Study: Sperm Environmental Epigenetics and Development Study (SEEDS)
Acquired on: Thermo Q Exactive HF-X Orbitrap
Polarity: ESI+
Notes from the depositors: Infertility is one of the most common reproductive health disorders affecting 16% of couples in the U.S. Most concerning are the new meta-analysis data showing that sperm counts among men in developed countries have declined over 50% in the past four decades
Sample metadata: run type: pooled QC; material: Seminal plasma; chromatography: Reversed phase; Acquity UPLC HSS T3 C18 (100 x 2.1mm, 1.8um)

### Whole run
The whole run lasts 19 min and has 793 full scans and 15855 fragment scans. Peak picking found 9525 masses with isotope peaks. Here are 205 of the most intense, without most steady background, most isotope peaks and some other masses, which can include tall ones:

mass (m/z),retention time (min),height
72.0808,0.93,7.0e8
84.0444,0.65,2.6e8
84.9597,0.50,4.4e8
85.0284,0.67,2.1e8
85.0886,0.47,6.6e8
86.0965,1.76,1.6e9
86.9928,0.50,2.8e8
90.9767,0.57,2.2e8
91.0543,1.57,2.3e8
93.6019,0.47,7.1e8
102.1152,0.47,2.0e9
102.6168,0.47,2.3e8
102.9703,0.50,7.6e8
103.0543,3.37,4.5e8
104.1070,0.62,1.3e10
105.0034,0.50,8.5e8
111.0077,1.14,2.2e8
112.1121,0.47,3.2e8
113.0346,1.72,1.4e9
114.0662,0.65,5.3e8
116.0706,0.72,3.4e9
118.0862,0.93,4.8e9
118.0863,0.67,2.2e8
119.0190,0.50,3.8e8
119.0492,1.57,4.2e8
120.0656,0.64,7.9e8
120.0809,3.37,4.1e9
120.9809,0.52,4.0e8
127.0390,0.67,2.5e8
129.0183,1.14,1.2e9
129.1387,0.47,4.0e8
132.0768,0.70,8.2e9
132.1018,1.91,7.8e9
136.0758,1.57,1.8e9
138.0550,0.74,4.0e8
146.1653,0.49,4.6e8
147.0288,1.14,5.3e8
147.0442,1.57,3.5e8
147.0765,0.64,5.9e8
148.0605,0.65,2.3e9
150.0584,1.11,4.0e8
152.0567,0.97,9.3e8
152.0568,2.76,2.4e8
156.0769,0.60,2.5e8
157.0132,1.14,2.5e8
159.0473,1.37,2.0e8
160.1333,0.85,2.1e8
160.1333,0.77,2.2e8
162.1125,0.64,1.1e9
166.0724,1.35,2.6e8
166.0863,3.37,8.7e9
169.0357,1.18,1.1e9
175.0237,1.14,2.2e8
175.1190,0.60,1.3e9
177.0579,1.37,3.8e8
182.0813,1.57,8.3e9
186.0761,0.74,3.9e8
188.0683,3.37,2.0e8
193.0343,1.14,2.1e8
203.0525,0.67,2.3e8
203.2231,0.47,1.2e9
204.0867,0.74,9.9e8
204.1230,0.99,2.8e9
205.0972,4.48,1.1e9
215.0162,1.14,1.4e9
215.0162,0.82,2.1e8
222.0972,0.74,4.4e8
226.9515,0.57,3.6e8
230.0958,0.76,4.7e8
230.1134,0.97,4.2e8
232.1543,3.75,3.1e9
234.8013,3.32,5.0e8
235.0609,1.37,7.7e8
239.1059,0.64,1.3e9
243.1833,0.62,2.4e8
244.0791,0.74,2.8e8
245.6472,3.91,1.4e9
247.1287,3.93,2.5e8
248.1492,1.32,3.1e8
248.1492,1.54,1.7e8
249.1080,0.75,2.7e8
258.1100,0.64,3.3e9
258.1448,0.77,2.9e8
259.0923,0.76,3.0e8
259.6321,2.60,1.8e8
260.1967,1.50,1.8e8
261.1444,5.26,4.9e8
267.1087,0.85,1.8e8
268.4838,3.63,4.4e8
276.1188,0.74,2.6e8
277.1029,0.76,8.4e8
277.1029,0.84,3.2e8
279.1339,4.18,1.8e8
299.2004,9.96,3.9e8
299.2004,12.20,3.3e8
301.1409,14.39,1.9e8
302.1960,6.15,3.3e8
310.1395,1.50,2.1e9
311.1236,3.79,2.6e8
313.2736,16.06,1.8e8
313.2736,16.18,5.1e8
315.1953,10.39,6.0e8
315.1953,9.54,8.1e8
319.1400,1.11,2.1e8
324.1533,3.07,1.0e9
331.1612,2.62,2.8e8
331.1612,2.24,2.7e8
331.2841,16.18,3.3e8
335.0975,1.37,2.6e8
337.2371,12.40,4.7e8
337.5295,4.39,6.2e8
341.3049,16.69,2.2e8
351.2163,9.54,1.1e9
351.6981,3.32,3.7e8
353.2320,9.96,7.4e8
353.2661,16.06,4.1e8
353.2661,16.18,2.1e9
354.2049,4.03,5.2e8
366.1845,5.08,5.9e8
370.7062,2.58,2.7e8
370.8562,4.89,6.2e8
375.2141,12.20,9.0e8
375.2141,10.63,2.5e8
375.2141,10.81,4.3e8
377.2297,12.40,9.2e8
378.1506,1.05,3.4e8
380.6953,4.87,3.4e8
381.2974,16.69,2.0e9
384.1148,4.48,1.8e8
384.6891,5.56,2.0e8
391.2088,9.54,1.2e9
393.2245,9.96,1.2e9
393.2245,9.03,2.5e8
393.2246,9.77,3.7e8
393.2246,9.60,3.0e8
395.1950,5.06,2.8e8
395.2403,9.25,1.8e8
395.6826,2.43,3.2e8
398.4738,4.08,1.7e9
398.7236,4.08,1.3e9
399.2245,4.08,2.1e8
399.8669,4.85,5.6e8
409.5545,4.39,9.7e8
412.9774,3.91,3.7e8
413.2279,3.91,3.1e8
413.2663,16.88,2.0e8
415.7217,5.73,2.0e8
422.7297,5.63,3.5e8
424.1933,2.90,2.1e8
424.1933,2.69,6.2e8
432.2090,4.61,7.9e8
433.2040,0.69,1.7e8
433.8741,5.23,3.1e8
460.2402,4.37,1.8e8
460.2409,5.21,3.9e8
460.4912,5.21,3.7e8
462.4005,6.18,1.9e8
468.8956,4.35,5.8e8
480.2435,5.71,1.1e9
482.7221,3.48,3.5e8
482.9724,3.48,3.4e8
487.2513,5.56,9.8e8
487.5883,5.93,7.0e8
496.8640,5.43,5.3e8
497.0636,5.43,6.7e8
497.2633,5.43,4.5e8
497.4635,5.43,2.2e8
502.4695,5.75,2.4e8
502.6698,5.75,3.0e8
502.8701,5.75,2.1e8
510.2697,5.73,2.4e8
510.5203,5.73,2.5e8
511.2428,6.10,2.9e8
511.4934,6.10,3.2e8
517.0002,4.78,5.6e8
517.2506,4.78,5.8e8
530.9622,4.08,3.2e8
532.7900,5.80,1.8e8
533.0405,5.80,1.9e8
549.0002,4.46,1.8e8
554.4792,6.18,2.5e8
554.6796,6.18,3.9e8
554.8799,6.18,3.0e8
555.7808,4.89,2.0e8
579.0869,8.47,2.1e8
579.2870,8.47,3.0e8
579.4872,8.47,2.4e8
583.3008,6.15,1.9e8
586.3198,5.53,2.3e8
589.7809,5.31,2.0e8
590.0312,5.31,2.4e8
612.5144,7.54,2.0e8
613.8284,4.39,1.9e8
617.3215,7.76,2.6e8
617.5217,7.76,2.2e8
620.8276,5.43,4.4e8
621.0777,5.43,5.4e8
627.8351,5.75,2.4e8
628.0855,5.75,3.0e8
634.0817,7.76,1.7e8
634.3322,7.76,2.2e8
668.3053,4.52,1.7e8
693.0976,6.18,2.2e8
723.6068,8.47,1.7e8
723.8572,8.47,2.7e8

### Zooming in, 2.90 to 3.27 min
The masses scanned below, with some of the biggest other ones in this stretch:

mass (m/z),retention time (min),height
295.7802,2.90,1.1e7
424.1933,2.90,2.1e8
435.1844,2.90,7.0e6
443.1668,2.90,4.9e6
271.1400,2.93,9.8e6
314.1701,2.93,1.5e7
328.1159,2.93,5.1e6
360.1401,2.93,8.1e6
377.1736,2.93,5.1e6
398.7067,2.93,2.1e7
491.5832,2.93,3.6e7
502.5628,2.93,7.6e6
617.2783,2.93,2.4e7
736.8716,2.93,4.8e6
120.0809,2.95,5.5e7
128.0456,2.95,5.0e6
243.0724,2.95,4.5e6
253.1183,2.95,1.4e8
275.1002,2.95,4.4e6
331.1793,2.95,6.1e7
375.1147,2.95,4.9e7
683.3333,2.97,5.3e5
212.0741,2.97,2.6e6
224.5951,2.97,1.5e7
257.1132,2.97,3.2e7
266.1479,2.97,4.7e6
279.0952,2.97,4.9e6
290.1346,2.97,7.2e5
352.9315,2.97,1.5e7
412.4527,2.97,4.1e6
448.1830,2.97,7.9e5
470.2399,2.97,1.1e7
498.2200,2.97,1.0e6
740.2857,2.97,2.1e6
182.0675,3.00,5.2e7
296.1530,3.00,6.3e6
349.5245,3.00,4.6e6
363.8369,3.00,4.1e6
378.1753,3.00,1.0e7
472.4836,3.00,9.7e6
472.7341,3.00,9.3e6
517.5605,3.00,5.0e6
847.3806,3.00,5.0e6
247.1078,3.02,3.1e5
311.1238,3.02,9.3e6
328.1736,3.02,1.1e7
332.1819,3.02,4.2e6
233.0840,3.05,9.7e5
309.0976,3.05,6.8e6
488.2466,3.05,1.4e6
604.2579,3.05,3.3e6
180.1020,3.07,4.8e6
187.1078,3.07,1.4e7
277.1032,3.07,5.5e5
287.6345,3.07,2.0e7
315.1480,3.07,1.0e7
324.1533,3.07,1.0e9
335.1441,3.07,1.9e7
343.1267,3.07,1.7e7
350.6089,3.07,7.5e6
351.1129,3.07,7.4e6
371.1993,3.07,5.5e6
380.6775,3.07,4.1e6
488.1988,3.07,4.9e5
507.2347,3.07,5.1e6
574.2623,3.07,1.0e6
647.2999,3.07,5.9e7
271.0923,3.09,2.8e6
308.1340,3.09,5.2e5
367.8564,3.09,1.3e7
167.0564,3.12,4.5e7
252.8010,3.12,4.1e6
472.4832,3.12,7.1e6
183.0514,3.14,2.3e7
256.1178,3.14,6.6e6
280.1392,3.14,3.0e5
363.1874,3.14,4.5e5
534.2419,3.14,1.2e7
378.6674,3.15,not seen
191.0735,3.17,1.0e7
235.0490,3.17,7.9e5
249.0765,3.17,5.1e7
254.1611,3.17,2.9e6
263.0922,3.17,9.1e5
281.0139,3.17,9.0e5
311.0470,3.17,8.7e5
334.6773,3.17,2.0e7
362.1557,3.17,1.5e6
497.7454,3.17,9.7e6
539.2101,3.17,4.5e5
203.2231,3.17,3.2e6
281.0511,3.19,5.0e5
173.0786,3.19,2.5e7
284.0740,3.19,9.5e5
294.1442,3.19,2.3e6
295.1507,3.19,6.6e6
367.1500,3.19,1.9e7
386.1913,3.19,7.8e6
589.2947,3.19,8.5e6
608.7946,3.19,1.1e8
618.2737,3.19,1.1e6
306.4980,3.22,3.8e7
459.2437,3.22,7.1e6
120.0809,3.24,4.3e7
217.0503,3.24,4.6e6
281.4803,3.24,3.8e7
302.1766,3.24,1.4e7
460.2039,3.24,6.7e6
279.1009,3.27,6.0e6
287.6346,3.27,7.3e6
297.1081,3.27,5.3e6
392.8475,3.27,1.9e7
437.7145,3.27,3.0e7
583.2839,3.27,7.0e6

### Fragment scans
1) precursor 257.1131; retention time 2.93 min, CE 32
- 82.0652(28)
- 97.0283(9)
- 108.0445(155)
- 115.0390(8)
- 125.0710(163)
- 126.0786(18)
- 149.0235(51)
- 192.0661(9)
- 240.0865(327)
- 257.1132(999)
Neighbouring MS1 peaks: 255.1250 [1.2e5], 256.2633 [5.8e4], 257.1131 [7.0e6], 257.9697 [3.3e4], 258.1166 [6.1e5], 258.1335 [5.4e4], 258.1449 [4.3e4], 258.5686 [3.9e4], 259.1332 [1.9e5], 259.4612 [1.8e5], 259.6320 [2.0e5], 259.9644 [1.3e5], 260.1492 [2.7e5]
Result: The ion is C11H17N2O5+.

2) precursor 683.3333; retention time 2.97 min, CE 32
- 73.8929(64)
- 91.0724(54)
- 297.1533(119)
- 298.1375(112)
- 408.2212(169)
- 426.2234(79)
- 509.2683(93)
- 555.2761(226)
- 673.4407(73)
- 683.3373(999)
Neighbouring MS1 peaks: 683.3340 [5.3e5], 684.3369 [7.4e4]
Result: Likely formula C27H48N8O11 ([M+Na]+, ion C27H48N8NaO11+). This ion alone may not settle the call.

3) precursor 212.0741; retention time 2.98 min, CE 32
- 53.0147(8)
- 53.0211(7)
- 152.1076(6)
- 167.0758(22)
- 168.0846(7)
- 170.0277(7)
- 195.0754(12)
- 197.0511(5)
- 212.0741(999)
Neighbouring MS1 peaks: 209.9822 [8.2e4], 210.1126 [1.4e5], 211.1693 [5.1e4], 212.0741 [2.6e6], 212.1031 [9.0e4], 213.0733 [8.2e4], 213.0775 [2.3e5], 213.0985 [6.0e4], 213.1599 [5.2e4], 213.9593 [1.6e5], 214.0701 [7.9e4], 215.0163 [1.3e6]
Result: Neutral losses: C3H6 to 170.0277, CO2 to 168.0846. Peaks explained: 170.0277 C7H8NO2S+, 168.0846 C9H14NS+. Best ion formula, uncertain: C10H14NO2S+.

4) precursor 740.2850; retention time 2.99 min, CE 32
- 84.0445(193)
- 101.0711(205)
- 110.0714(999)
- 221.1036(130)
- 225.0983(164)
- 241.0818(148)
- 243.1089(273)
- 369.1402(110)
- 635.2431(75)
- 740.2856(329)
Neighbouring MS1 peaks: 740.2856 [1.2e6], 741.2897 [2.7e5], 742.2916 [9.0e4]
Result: Fragments: 243.1089 C9H15N4O4+, 110.0714 C5H8N3+, 101.0711 C4H9N2O+, 84.0445 C4H6NO+. Likely formula C29H41N9O14 ([M+H]+, ion C29H42N9O14+). Likely class: Polypeptides.
Ranked candidates for C29H41N9O14 [M+H]+:
- NC(=O)CCC(NC(=O)C(CCC(=O)O)NC(=O)C1CCC(=O)N1)C(=O)NC(CCC(=O)O)C(=O)NC(Cc1cnc[nH]1)C(=O)NC(CO)C(=O)O (in silico): 0.15
- none of these: 0.85

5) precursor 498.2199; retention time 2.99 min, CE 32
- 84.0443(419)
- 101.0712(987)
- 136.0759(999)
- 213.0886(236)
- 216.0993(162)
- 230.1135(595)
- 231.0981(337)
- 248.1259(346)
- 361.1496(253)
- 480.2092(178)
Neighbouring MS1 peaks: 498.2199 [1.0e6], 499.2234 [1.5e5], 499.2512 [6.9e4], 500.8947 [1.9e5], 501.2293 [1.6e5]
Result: Assigned product ions: 136.0759 C8H10NO+, 101.0712 C4H9N2O+. Likely formula C21H31N5O9 ([M+H]+, ion C21H32N5O9+). Likely class: Polypeptides.
Ranked candidates for C21H31N5O9 [M+H]+:
- CC(O)C(NC(=O)C(CCC(N)=O)NC(=O)C(CO)NC(=O)C(N)Cc1ccc(O)cc1)C(=O)O (in silico): 0.18
- none of these: 0.82

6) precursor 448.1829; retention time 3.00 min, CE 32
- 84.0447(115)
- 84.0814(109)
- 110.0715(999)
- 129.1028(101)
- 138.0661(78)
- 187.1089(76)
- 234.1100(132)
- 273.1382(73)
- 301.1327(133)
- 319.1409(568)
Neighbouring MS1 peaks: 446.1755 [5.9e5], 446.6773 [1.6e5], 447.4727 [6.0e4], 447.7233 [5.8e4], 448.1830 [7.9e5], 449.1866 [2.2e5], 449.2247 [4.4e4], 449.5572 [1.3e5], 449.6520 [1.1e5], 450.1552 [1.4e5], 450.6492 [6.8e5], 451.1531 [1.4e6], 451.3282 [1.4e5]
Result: Likely formula C20H25N5O7 ([M+H]+, ion C20H26N5O7+).
Ranked candidates for C20H25N5O7 [M+H]+:
- NC(CCC(=O)NC(Cc1cnc[nH]1)C(=O)NC(Cc1ccc(O)cc1)C(=O)O)C(=O)O (in silico): 0.11
- NC(CCC(=O)O)C(=O)NC(Cc1cnc[nH]1)C(=O)NC(Cc1ccc(O)cc1)C(=O)O: 0.05
- NC(Cc1cnc[nH]1)C(=O)NC(CCC(=O)O)C(=O)NC(Cc1ccc(O)cc1)C(=O)O: 0.05
- NC(CCC(=O)O)C(=O)NC(Cc1ccc(O)cc1)C(=O)NC(Cc1cnc[nH]1)C(=O)O: 0.04
- none of these: 0.75

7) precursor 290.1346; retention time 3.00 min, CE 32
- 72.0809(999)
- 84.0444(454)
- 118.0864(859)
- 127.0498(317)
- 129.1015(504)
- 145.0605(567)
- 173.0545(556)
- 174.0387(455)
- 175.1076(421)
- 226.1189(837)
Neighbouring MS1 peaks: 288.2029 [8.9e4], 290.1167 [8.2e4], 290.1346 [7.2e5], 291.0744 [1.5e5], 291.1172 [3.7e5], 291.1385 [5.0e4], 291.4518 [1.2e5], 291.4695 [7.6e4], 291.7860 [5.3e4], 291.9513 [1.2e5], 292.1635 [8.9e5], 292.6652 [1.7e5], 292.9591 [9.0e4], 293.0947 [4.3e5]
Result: Likely formula C11H19N3O6 ([M+H]+, ion C11H20N3O6+).
Ranked candidates for C11H19N3O6 [M+H]+:
- Asp-Gly-Val, CC(C)C(NC(=O)CNC(=O)C(N)CC(=O)O)C(=O)O: 0.14
- CC(C)C(NC(=O)CNC(=O)CC(N)C(=O)O)C(=O)O (in silico): 0.04
- none of these: 0.82

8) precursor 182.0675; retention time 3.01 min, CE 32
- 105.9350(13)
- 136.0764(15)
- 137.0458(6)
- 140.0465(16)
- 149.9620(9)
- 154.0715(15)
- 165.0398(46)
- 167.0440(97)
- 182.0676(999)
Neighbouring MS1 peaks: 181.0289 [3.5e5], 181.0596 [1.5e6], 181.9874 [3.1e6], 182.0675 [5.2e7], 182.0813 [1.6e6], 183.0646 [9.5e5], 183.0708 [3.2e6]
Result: Fragments: 154.0715 C5H8N5O+, 140.0465 C5H6N3O2+. Likely formula C6H7N5O2 ([M+H]+, ion C6H8N5O2+). Likely class: Imidazopyrimidines.
Ranked candidates for C6H7N5O2 [M+H]+:
- 2-imino-7-methyl-3H-purine-6,8-diol, Cn1c(=O)[nH]c2[nH]c(N)nc(=O)c21: 0.07
- 2-amino-8-methoxy-1,7-dihydropurin-6-one, COc1nc2nc(N)[nH]c(=O)c2[nH]1: 0.04
- none of these: 0.89

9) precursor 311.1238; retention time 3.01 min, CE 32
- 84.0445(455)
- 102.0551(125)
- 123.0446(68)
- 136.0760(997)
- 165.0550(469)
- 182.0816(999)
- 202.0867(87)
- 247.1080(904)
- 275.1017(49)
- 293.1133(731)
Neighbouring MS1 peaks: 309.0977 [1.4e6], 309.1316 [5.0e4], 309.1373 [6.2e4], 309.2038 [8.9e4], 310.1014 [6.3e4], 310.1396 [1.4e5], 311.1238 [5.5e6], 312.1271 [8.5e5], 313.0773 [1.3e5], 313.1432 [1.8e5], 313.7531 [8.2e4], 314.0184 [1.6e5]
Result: Assigned ions: 182.0816 C9H12NO3+, 136.0760 C8H10NO+. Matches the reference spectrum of alpha-Glutamyl-Tyrosine. Formula C14H18N2O6, ion [M+H]+, structure NC(CCC(=O)O)C(O)=NC(Cc1ccc(O)cc1)C(=O)O. Isomers are not excluded. Belongs to Organic acids and derivatives / Carboxylic acids and derivatives.

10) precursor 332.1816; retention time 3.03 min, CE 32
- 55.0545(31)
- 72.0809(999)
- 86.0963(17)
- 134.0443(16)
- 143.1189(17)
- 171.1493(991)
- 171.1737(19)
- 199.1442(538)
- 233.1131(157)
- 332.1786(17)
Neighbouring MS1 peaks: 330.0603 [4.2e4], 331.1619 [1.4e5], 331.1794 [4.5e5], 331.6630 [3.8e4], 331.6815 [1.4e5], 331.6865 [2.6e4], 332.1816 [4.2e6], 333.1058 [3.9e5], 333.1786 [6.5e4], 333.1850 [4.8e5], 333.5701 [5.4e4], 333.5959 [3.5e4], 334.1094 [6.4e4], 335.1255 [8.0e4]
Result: Likely formula C14H25N3O6 ([M+H]+, ion C14H26N3O6+). Likely class: Polypeptides.
Ranked candidates for C14H25N3O6 [M+H]+:
- Val-Val-Asp, CC(C)C(N)C(=O)NC(C(=O)NC(CC(=O)O)C(=O)O)C(C)C: 0.48
- none of these: 0.52

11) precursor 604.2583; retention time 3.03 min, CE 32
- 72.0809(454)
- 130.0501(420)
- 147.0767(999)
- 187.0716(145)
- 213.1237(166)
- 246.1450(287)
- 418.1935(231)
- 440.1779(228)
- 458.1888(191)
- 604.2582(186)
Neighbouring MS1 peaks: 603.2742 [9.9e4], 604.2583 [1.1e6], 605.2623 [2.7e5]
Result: Likely formula C23H37N7O12 ([M+H]+, ion C23H38N7O12+). Likely class: Polypeptides.

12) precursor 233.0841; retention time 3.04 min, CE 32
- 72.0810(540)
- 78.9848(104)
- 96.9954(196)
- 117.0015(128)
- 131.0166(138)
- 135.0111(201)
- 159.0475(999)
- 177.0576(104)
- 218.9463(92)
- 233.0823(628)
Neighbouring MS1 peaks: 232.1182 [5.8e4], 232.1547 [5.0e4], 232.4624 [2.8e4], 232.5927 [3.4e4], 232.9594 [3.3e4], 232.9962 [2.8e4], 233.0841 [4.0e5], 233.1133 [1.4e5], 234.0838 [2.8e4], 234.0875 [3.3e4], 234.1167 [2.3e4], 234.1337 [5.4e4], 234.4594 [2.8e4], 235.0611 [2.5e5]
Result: No formula scored well. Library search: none.

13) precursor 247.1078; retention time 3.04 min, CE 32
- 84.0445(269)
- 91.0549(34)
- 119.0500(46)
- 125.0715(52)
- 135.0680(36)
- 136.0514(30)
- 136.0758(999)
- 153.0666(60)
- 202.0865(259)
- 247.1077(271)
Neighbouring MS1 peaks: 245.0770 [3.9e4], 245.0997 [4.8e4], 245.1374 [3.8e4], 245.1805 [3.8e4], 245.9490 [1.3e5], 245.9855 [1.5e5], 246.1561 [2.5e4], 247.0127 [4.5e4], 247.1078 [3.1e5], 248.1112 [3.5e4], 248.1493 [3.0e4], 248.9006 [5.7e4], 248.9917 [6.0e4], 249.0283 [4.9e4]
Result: Elutes with scan 9, which has this ion among its fragments, so it may be a piece formed before the scan. Without that clue: The ion is C13H15N2O3+. Likely class: Carboxylic acids and derivatives.

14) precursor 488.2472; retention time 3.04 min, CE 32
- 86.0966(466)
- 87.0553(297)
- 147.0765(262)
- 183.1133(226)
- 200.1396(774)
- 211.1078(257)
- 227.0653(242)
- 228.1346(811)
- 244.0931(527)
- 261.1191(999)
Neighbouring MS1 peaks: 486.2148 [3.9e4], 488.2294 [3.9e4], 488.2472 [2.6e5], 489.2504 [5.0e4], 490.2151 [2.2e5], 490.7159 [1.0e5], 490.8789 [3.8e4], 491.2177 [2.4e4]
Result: Likely formula C19H33N7O8 ([M+H]+, ion C19H34N7O8+). Likely class: Polypeptides.
Ranked candidates for C19H33N7O8 [M+H]+:
- CC(C)CC(NC(=O)C(N)CC(N)=O)C(=O)NC(CC(N)=O)C(=O)NC(CCC(N)=O)C(=O)O (in silico): 0.08
- CCC(C)C(NC(=O)C(N)CC(N)=O)C(=O)NC(CC(N)=O)C(=O)NC(CCC(N)=O)C(=O)O (in silico): 0.03
- none of these: 0.89

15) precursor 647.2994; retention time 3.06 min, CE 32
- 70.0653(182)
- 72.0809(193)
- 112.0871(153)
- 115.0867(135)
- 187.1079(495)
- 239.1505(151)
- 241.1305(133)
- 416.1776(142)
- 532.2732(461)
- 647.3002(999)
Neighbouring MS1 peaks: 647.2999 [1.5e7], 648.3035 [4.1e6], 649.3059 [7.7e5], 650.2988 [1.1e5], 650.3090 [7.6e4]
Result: Likely formula C25H42N8O12 ([M+H]+, ion C25H43N8O12+). Likely class: Polypeptides.
Ranked candidates for C25H42N8O12 [M+H]+:
- CC(C)C(NC(=O)C(N)CC(=O)O)C(=O)NC(CCCNC(=N)N)C(=O)NC(CCC(=O)O)C(=O)NC(CCC(=O)O)C(=O)O (in silico): 0.20
- none of these: 0.80

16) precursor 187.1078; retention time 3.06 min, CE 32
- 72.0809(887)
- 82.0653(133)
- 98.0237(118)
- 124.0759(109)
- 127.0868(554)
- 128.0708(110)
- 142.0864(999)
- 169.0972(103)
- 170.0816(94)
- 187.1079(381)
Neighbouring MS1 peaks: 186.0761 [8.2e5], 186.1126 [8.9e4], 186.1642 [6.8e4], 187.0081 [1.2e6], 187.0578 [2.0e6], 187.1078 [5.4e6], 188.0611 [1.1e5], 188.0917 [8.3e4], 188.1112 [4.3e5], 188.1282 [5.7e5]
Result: Elutes with scan 15, which has this ion among its fragments, so it may be a piece formed before the scan. From this scan alone: Assigned product ions: 142.0864 C7H12NO2+, 72.0809 C4H10N+. The ion is C8H15N2O3+. Likely class: Carboxylic acids and derivatives. May be an in-source fragment.

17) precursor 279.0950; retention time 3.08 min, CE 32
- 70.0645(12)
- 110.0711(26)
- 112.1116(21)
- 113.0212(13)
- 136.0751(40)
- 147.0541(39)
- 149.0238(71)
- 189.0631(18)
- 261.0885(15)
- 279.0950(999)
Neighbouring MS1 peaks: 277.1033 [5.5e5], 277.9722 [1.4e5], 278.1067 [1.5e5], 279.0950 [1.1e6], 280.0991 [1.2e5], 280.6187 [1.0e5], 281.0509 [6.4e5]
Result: Assigned ions: 189.0631 C8H10N2NaO2+, 149.0238 C8H5O3+, 136.0751 C8H10NO+, 113.0212 C3H6NaO3+, 112.1116 C7H14N+, 70.0645 C4H8N+. The ion is C11H16N2NaO5+.
Ranked candidates for C11H16N2O5 [M+Na]+:
- 1-(beta-Ribofuranosyl)-1,4-dihydronicotinamide, NC(=O)C1=CN(C2OC(CO)C(O)C2O)C=CC1: 0.41
- O=C(NC1OC(CO)C(O)C1O)C1C=CC=NC1: 0.11
- C=C1NC(=O)C(C)=CN1C1OC(CO)C(O)C1O: 0.08
- C=C1NC(=O)N(C)C=C1C1OC(CO)C(O)C1O: 0.03
- none of these: 0.37

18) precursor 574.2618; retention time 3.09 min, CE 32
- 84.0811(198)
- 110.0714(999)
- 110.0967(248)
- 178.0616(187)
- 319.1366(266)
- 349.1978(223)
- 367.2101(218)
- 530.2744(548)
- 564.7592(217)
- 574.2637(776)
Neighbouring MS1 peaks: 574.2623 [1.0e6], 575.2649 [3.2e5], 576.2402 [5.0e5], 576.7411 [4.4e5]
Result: Small ions: 110.0967 C7H12N+, 110.0714 C5H8N3+, 84.0811 C5H10N+. No formula scored well. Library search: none.

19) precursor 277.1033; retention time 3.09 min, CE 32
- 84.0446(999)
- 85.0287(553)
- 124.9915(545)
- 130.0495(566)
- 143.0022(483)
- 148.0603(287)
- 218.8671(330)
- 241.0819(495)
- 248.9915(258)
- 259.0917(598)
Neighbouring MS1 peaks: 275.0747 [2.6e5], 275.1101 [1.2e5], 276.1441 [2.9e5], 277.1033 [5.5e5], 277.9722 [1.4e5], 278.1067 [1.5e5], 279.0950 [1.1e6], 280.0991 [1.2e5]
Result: Neutral losses: H2O to 259.0917, 2 H2O to 241.0819, C5H7NO3 to 148.0603. Best ion formula, uncertain: C10H17N2O7+. This ion alone may not settle the call.

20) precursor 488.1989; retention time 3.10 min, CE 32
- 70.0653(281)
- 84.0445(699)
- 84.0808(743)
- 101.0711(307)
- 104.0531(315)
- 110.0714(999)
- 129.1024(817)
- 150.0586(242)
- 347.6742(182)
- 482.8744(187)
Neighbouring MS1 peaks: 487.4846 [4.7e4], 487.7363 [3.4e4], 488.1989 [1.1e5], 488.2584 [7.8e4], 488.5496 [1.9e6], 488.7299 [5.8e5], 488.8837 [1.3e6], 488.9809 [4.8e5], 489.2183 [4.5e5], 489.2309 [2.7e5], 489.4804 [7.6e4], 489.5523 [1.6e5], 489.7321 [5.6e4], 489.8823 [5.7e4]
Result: Small ions: 129.1024 C6H13N2O+, 110.0714 C5H8N3+, 101.0711 C4H9N2O+, 84.0808 C5H10N+, 84.0445 C4H6NO+. No formula scored well. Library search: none. The spectrum may be mixed.

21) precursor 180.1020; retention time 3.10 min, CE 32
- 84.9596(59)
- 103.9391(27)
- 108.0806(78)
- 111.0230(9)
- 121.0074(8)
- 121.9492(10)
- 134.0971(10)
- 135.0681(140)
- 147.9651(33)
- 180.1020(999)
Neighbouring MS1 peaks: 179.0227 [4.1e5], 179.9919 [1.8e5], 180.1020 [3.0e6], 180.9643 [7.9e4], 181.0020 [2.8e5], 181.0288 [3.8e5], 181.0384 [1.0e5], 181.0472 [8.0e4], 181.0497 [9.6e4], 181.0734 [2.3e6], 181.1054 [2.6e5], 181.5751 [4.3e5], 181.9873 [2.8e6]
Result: Fragment formulas: 134.0971 C9H12N+, 108.0806 C7H10N+. The ion is C10H14NO2+.

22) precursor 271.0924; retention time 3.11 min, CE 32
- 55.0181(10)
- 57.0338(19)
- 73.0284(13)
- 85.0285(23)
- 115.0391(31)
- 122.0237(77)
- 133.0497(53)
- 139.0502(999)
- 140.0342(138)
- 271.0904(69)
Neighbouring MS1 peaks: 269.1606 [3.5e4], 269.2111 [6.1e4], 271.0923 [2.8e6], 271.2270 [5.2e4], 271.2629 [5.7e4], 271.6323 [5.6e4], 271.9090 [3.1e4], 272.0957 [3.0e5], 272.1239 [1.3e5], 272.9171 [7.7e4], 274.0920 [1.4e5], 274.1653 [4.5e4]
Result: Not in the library, but it fragments like 5-Methyluridine (Cc1cn(C2OC(CO)C(O)C2O)c(=O)[nH]c1=O) offset by +12.0000 = +C. 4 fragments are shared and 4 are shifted. That gives C11H14N2O6 ([M+H]+). The formula is firmer than the structure.

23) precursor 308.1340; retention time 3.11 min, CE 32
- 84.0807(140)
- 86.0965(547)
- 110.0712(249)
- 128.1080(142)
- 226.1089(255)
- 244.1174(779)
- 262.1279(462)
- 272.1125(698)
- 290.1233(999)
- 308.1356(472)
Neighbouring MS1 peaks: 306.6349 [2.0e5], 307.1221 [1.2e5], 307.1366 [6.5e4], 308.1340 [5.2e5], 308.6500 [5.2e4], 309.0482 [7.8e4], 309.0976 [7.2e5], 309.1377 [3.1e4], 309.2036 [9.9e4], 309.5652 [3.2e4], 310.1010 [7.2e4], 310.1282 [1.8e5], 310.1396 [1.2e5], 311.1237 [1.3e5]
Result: Likely formula C12H21NO8 ([M+H]+, ion C12H22NO8+). Likely class: Carboxylic acids and derivatives.
Ranked candidates for C12H21NO8 [M+H]+:
- CC(C)CC(NC(=O)C1OC(O)C(O)C(O)C1O)C(=O)O (in silico): 0.10
- none of these: 0.90

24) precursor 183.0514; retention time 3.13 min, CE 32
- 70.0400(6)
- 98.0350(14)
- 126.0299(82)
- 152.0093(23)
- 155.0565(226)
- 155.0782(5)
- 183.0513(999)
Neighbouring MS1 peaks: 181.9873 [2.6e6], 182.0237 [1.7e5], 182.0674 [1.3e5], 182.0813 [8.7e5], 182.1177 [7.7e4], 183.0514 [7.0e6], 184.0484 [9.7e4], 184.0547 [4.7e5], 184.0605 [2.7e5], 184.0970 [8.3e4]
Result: Likely formula C6H6N4O3 ([M+H]+, ion C6H7N4O3+). Likely class: Imidazopyrimidines.
Ranked candidates for C6H6N4O3 [M+H]+:
- 1-methyluric acid, Cn1c(=O)[nH]c2[nH]c(=O)[nH]c2c1=O: 0.37
- 3-methyl-4,9-dihydropurine-2,6,8-trione, CN1C(=O)NC(=O)C2=NC(=O)NC21: 0.28
- CN1C(=O)NC(=N)C(=NC=O)C1=O: 0.17
- 2-methoxy-7,9-dihydro-1H-purine-6,8-dione, COc1nc2[nH]c(=O)[nH]c2c(=O)[nH]1: 0.08
- none of these: 0.10

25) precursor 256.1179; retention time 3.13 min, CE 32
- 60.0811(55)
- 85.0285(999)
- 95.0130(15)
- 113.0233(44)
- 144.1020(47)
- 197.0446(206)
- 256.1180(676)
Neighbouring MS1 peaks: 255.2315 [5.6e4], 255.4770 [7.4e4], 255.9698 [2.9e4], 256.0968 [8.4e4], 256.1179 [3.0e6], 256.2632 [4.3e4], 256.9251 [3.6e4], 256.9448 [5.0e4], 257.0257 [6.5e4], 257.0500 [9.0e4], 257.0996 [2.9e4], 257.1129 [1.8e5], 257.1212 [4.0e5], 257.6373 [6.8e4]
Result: Fragment formulas: 197.0446 C9H9O5+, 85.0285 C4H5O2+. The ion is C12H18NO5+.

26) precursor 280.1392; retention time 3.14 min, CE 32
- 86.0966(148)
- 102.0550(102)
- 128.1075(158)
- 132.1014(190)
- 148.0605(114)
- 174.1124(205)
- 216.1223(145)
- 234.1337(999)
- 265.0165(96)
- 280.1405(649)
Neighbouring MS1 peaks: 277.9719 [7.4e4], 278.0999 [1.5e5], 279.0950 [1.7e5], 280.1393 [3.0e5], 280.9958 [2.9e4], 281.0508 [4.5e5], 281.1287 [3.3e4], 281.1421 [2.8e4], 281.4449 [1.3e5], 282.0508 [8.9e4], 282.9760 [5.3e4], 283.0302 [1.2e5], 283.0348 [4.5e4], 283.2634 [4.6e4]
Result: Likely formula C11H21NO7 ([M+H]+, ion C11H22NO7+). Likely class: Carboxylic acids and derivatives.

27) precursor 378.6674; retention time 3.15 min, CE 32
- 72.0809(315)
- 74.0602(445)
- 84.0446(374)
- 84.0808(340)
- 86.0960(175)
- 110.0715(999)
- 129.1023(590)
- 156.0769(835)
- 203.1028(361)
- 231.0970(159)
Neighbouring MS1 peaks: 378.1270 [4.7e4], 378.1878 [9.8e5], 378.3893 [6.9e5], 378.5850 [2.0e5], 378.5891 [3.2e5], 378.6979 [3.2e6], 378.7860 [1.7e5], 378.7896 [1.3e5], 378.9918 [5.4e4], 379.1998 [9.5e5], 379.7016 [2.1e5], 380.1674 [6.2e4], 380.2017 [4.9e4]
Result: Small ions: 156.0769 C6H10N3O2+, 129.1023 C6H13N2O+, 110.0715 C5H8N3+, 84.0446 C4H6NO+, 74.0602 C3H8NO+. No formula scored well. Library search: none.

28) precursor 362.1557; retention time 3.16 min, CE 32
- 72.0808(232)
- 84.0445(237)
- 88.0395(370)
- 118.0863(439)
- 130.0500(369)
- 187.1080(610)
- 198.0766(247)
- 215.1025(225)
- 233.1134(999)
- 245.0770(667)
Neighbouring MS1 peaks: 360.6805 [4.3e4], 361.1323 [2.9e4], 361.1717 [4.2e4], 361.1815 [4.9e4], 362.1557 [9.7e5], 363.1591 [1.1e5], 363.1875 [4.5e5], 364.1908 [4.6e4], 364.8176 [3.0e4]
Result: Likely formula C14H23N3O8 ([M+H]+, ion C14H24N3O8+). Likely class: Carboxylic acids and derivatives.
Ranked candidates for C14H23N3O8 [M+H]+:
- CC(C)C(NC(=O)C(CC(=O)O)NC(=O)CCC(N)C(=O)O)C(=O)O (in silico): 0.11
- none of these: 0.89

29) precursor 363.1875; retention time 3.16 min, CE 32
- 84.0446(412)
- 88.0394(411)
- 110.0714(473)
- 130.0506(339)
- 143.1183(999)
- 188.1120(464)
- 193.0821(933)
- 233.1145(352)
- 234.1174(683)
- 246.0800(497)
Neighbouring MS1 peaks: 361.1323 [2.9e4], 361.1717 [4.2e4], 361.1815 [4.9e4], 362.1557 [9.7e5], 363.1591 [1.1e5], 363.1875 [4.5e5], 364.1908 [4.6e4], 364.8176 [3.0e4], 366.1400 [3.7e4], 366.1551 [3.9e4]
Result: Assigned ions: 193.0821 C6H13N2O5+, 143.1183 C7H15N2O+, 110.0714 C5H8N3+. Likely formula C14H26N4O7 ([M+H]+, ion C14H27N4O7+). Likely class: Polypeptides.
Ranked candidates for C14H26N4O7 [M+H]+:
- CCC(C)C(NC(=O)CN)C(=O)NC(CO)C(=O)NC(CO)C(=O)O (in silico): 0.07
- CC(C)CC(NC(=O)CN)C(=O)NC(CO)C(=O)NC(CO)C(=O)O (in silico): 0.04
- none of these: 0.89

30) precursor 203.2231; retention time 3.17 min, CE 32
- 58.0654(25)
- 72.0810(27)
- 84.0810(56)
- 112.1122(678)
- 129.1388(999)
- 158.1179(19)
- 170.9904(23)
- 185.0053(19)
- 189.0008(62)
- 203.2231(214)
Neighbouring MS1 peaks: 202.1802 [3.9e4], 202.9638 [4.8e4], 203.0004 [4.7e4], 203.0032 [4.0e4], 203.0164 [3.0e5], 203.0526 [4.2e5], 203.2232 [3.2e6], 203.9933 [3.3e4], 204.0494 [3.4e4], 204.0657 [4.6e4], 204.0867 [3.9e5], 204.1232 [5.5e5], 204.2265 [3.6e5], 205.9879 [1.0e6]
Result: Neutral formula C10H26N4 ([M+H]+); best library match Spermine, SMILES C(CCNCCCN)CNCCCN. Compound class: Organic nitrogen compounds > Organonitrogen compounds.

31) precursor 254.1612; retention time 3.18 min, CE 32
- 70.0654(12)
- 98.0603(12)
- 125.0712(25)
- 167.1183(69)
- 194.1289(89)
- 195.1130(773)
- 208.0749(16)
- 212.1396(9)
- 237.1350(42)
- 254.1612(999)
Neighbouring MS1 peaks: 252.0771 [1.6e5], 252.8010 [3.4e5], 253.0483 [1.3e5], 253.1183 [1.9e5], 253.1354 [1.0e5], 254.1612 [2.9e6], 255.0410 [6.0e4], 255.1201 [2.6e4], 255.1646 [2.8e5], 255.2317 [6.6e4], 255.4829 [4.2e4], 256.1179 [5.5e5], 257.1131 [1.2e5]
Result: [M+H]+ of C11H19N5O2; a weak lead is Verpacamide A, NC(N)=NCCCC1NC(=O)C2CCCN2C1=O or something close to it. Likely class: Carboxylic acids and derivatives.

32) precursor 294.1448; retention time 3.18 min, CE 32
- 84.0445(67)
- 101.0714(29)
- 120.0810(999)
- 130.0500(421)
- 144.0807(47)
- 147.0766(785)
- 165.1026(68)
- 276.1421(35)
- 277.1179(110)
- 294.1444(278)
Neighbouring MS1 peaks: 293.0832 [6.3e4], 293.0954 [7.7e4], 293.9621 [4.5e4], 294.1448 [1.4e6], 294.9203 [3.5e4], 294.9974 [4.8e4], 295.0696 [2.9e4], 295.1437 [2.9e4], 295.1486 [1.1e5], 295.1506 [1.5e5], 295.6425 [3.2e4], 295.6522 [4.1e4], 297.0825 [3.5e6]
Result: Peaks explained: 147.0766 C5H11N2O3+, 120.0810 C8H10N+. Neutral formula C14H19N3O4 ([M+H]+); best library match Phe-Gln, SMILES NC(=O)CCC(NC(=O)C(N)Cc1ccccc1)C(=O)O. Class: Carboxylic acids and derivatives.

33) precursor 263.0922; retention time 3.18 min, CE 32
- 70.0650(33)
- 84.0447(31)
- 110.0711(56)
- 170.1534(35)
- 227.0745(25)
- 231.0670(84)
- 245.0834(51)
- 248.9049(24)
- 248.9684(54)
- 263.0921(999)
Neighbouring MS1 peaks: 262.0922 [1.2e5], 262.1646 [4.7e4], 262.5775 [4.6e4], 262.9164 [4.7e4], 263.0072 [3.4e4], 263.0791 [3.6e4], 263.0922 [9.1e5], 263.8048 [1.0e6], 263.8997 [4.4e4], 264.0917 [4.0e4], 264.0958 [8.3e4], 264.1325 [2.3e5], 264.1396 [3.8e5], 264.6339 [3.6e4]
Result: Neutral losses: CH4O to 231.0670. Small ions: 110.0711 C5H8N3+, 84.0447 C4H6NO+, 70.0650 C4H8N+. No formula scored well. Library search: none. The spectrum may be mixed.

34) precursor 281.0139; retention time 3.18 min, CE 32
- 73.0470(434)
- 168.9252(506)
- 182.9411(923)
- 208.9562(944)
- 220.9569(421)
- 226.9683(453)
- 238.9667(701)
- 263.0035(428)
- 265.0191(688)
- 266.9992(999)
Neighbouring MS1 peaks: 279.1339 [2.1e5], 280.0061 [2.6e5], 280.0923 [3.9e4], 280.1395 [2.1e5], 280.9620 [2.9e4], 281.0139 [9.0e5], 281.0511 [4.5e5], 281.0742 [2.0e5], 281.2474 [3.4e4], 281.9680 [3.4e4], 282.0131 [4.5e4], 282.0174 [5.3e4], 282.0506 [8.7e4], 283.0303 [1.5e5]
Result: Reads as inorganic or metal-containing ion.

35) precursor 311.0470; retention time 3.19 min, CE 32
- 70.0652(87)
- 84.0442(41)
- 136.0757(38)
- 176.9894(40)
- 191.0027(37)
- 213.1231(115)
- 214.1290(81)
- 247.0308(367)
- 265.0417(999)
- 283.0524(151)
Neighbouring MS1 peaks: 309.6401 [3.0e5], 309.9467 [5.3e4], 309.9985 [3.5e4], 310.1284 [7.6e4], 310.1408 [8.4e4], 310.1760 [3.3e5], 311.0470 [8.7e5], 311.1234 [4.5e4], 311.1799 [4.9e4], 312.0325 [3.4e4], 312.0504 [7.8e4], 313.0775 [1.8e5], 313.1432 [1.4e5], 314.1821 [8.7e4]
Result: Neutral losses: CO to 283.0524, CH2O2 to 265.0417, CH2O2 + H2O to 247.0308. Small ions: 70.0652 C4H8N+. No formula scored well. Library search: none.

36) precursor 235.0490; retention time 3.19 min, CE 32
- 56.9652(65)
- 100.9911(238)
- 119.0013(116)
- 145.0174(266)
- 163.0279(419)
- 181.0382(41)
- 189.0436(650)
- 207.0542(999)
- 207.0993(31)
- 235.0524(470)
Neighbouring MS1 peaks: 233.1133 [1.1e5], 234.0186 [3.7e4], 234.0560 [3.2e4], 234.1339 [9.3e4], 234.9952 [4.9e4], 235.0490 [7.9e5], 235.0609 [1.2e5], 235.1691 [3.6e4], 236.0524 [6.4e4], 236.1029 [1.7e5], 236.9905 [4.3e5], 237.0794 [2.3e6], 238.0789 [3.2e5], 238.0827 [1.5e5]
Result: Reads as metal adduct ion.

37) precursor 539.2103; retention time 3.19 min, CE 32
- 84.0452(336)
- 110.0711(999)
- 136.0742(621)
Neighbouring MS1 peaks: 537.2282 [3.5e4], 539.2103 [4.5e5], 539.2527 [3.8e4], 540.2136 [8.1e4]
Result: The ion is C22H31N6O10+. Likely class: Polypeptides. This scan alone may not settle the call.

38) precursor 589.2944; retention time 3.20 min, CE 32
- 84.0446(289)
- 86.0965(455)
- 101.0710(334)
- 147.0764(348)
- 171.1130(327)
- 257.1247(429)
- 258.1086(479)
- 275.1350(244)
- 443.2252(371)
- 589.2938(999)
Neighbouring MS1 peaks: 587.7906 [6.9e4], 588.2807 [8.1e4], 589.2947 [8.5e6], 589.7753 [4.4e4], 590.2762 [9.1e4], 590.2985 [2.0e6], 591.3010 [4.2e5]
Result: Likely formula C23H40N8O10 ([M+H]+, ion C23H41N8O10+). Likely class: Polypeptides.

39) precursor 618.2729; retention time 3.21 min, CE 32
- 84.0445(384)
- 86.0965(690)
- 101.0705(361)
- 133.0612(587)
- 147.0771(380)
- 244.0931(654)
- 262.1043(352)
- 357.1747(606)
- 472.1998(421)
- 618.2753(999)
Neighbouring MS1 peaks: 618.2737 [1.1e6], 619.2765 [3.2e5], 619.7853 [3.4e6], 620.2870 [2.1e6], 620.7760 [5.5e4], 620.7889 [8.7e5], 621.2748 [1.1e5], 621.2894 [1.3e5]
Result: Likely formula C24H39N7O12 ([M+H]+, ion C24H40N7O12+). Likely class: Polypeptides.

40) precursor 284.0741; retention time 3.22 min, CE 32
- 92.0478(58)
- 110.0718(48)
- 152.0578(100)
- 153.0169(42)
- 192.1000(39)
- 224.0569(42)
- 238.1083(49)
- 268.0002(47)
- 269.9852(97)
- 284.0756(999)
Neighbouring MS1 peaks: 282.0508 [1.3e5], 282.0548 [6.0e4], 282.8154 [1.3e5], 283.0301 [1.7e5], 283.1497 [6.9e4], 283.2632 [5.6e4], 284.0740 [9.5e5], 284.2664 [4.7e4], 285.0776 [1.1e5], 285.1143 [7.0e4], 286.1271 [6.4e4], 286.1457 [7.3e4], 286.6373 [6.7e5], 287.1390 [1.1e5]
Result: The ion is C10H15NNaO7+. This scan alone may not settle the call.

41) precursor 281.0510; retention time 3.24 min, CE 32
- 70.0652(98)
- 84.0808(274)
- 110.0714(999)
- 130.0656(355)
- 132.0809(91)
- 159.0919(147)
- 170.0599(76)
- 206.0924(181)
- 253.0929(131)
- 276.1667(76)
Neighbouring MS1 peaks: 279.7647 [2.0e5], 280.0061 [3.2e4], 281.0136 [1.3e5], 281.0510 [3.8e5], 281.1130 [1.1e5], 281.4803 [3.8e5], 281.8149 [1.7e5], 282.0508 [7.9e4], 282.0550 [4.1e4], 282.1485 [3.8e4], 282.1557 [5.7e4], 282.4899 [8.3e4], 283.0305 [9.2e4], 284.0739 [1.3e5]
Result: Reads as siloxane background ion. This scan alone may not settle the call. The spectrum may be mixed.

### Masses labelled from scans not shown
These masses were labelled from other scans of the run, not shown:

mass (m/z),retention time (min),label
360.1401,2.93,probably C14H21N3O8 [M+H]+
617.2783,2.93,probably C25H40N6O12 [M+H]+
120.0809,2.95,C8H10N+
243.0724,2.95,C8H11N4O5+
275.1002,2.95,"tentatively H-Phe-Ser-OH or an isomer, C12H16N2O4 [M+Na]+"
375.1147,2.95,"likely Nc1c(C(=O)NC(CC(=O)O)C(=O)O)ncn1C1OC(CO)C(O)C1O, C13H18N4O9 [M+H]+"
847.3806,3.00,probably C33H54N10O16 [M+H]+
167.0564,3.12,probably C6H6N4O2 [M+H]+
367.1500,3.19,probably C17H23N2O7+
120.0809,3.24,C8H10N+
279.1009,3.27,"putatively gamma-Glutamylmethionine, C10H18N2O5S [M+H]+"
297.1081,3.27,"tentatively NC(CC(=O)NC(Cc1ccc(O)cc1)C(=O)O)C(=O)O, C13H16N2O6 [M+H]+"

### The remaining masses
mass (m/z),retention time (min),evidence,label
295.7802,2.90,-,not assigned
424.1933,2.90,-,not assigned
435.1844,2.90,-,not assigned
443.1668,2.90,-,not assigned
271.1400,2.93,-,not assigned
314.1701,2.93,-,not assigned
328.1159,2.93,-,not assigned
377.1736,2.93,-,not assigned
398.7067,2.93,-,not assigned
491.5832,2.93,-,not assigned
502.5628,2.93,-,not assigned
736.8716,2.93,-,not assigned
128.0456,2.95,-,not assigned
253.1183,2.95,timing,probably [M+H]+ of the molecule that gives 275.1002 (tentatively H-Phe-Ser-OH or an isomer)
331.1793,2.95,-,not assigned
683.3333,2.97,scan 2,probably C27H48N8O11 [M+Na]+
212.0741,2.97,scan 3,tentatively C10H14NO2S+
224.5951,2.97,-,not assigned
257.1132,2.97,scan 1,C11H17N2O5+
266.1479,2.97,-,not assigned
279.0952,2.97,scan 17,C11H16N2NaO5+
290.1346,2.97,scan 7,probably C11H19N3O6 [M+H]+
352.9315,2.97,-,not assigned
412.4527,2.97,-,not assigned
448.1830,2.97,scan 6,probably C20H25N5O7 [M+H]+
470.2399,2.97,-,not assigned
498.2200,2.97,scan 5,probably C21H31N5O9 [M+H]+
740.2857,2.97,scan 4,probably C29H41N9O14 [M+H]+
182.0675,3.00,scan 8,probably C6H7N5O2 [M+H]+
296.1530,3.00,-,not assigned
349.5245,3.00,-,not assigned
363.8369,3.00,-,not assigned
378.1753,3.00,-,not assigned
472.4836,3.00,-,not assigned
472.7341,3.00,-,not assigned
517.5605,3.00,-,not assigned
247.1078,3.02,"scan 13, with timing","C13H15N2O3+, probably an in-source fragment of the molecule that gives 311.1238 (putatively alpha-Glutamyl-Tyrosine)"
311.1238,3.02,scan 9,"putatively alpha-Glutamyl-Tyrosine, C14H18N2O6 [M+H]+"
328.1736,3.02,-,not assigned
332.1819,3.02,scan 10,probably C14H25N3O6 [M+H]+
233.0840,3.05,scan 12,not assigned
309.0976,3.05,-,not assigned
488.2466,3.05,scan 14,probably C19H33N7O8 [M+H]+
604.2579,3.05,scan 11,probably C23H37N7O12 [M+H]+
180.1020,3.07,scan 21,C10H14NO2+
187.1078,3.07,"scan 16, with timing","C8H15N2O3+, probably an in-source fragment of the molecule that gives 647.2999 (C25H42N8O12)"
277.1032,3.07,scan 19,tentatively C10H17N2O7+
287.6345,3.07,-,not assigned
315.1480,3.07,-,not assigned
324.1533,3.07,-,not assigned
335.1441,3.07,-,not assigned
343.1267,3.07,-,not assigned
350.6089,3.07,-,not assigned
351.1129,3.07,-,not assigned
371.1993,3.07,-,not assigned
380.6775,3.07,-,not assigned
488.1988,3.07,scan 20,not assigned
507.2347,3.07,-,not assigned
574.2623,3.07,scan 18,not assigned
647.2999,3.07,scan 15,probably C25H42N8O12 [M+H]+
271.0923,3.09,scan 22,probably C11H14N2O6 [M+H]+
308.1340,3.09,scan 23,probably C12H21NO8 [M+H]+
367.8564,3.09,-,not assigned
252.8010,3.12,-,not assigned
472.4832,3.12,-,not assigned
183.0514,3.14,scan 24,probably C6H6N4O3 [M+H]+
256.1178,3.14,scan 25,C12H18NO5+
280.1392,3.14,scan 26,probably C11H21NO7 [M+H]+
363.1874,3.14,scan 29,probably C14H26N4O7 [M+H]+
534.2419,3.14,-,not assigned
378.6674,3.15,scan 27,not assigned
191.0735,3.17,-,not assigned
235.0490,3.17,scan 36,probably a metal adduct ion
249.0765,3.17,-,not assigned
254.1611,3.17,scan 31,"tentatively Verpacamide A or an isomer, C11H19N5O2 [M+H]+"
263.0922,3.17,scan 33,not assigned
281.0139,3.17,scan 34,probably an inorganic or metal-containing ion
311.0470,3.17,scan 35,not assigned
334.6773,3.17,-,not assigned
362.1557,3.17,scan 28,probably C14H23N3O8 [M+H]+
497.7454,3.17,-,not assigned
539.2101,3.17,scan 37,probably C22H31N6O10+
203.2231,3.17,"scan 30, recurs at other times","putatively Spermine, C10H26N4 [M+H]+ (perhaps background, or a peak's tail)"
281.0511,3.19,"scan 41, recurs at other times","probably a siloxane background ion (perhaps background, or a peak's tail)"
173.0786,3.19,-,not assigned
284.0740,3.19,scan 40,probably C10H15NNaO7+
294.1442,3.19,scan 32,"putatively Phe-Gln, C14H19N3O4 [M+H]+"
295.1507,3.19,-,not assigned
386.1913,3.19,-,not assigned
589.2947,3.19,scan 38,probably C23H40N8O10 [M+H]+
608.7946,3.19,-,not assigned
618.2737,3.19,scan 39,probably C24H39N7O12 [M+H]+
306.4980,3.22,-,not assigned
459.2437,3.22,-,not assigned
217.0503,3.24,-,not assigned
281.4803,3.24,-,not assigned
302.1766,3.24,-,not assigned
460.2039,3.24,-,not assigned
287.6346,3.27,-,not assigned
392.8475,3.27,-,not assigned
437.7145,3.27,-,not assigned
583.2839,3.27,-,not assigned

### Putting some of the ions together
- At 2.95 min, 2 masses probably come from one molecule, tentatively H-Phe-Ser-OH or an isomer (C12H16N2O4): 275.1002 [M+Na]+ and 253.1183 [M+H]+.
- At 3.02 min, 2 masses probably come from one molecule, putatively alpha-Glutamyl-Tyrosine (C14H18N2O6): 311.1238 [M+H]+ and 247.1078 fragment.
- At 3.07 min, 2 masses probably come from one molecule, C25H42N8O12: 647.2999 [M+H]+ and 187.1078 fragment.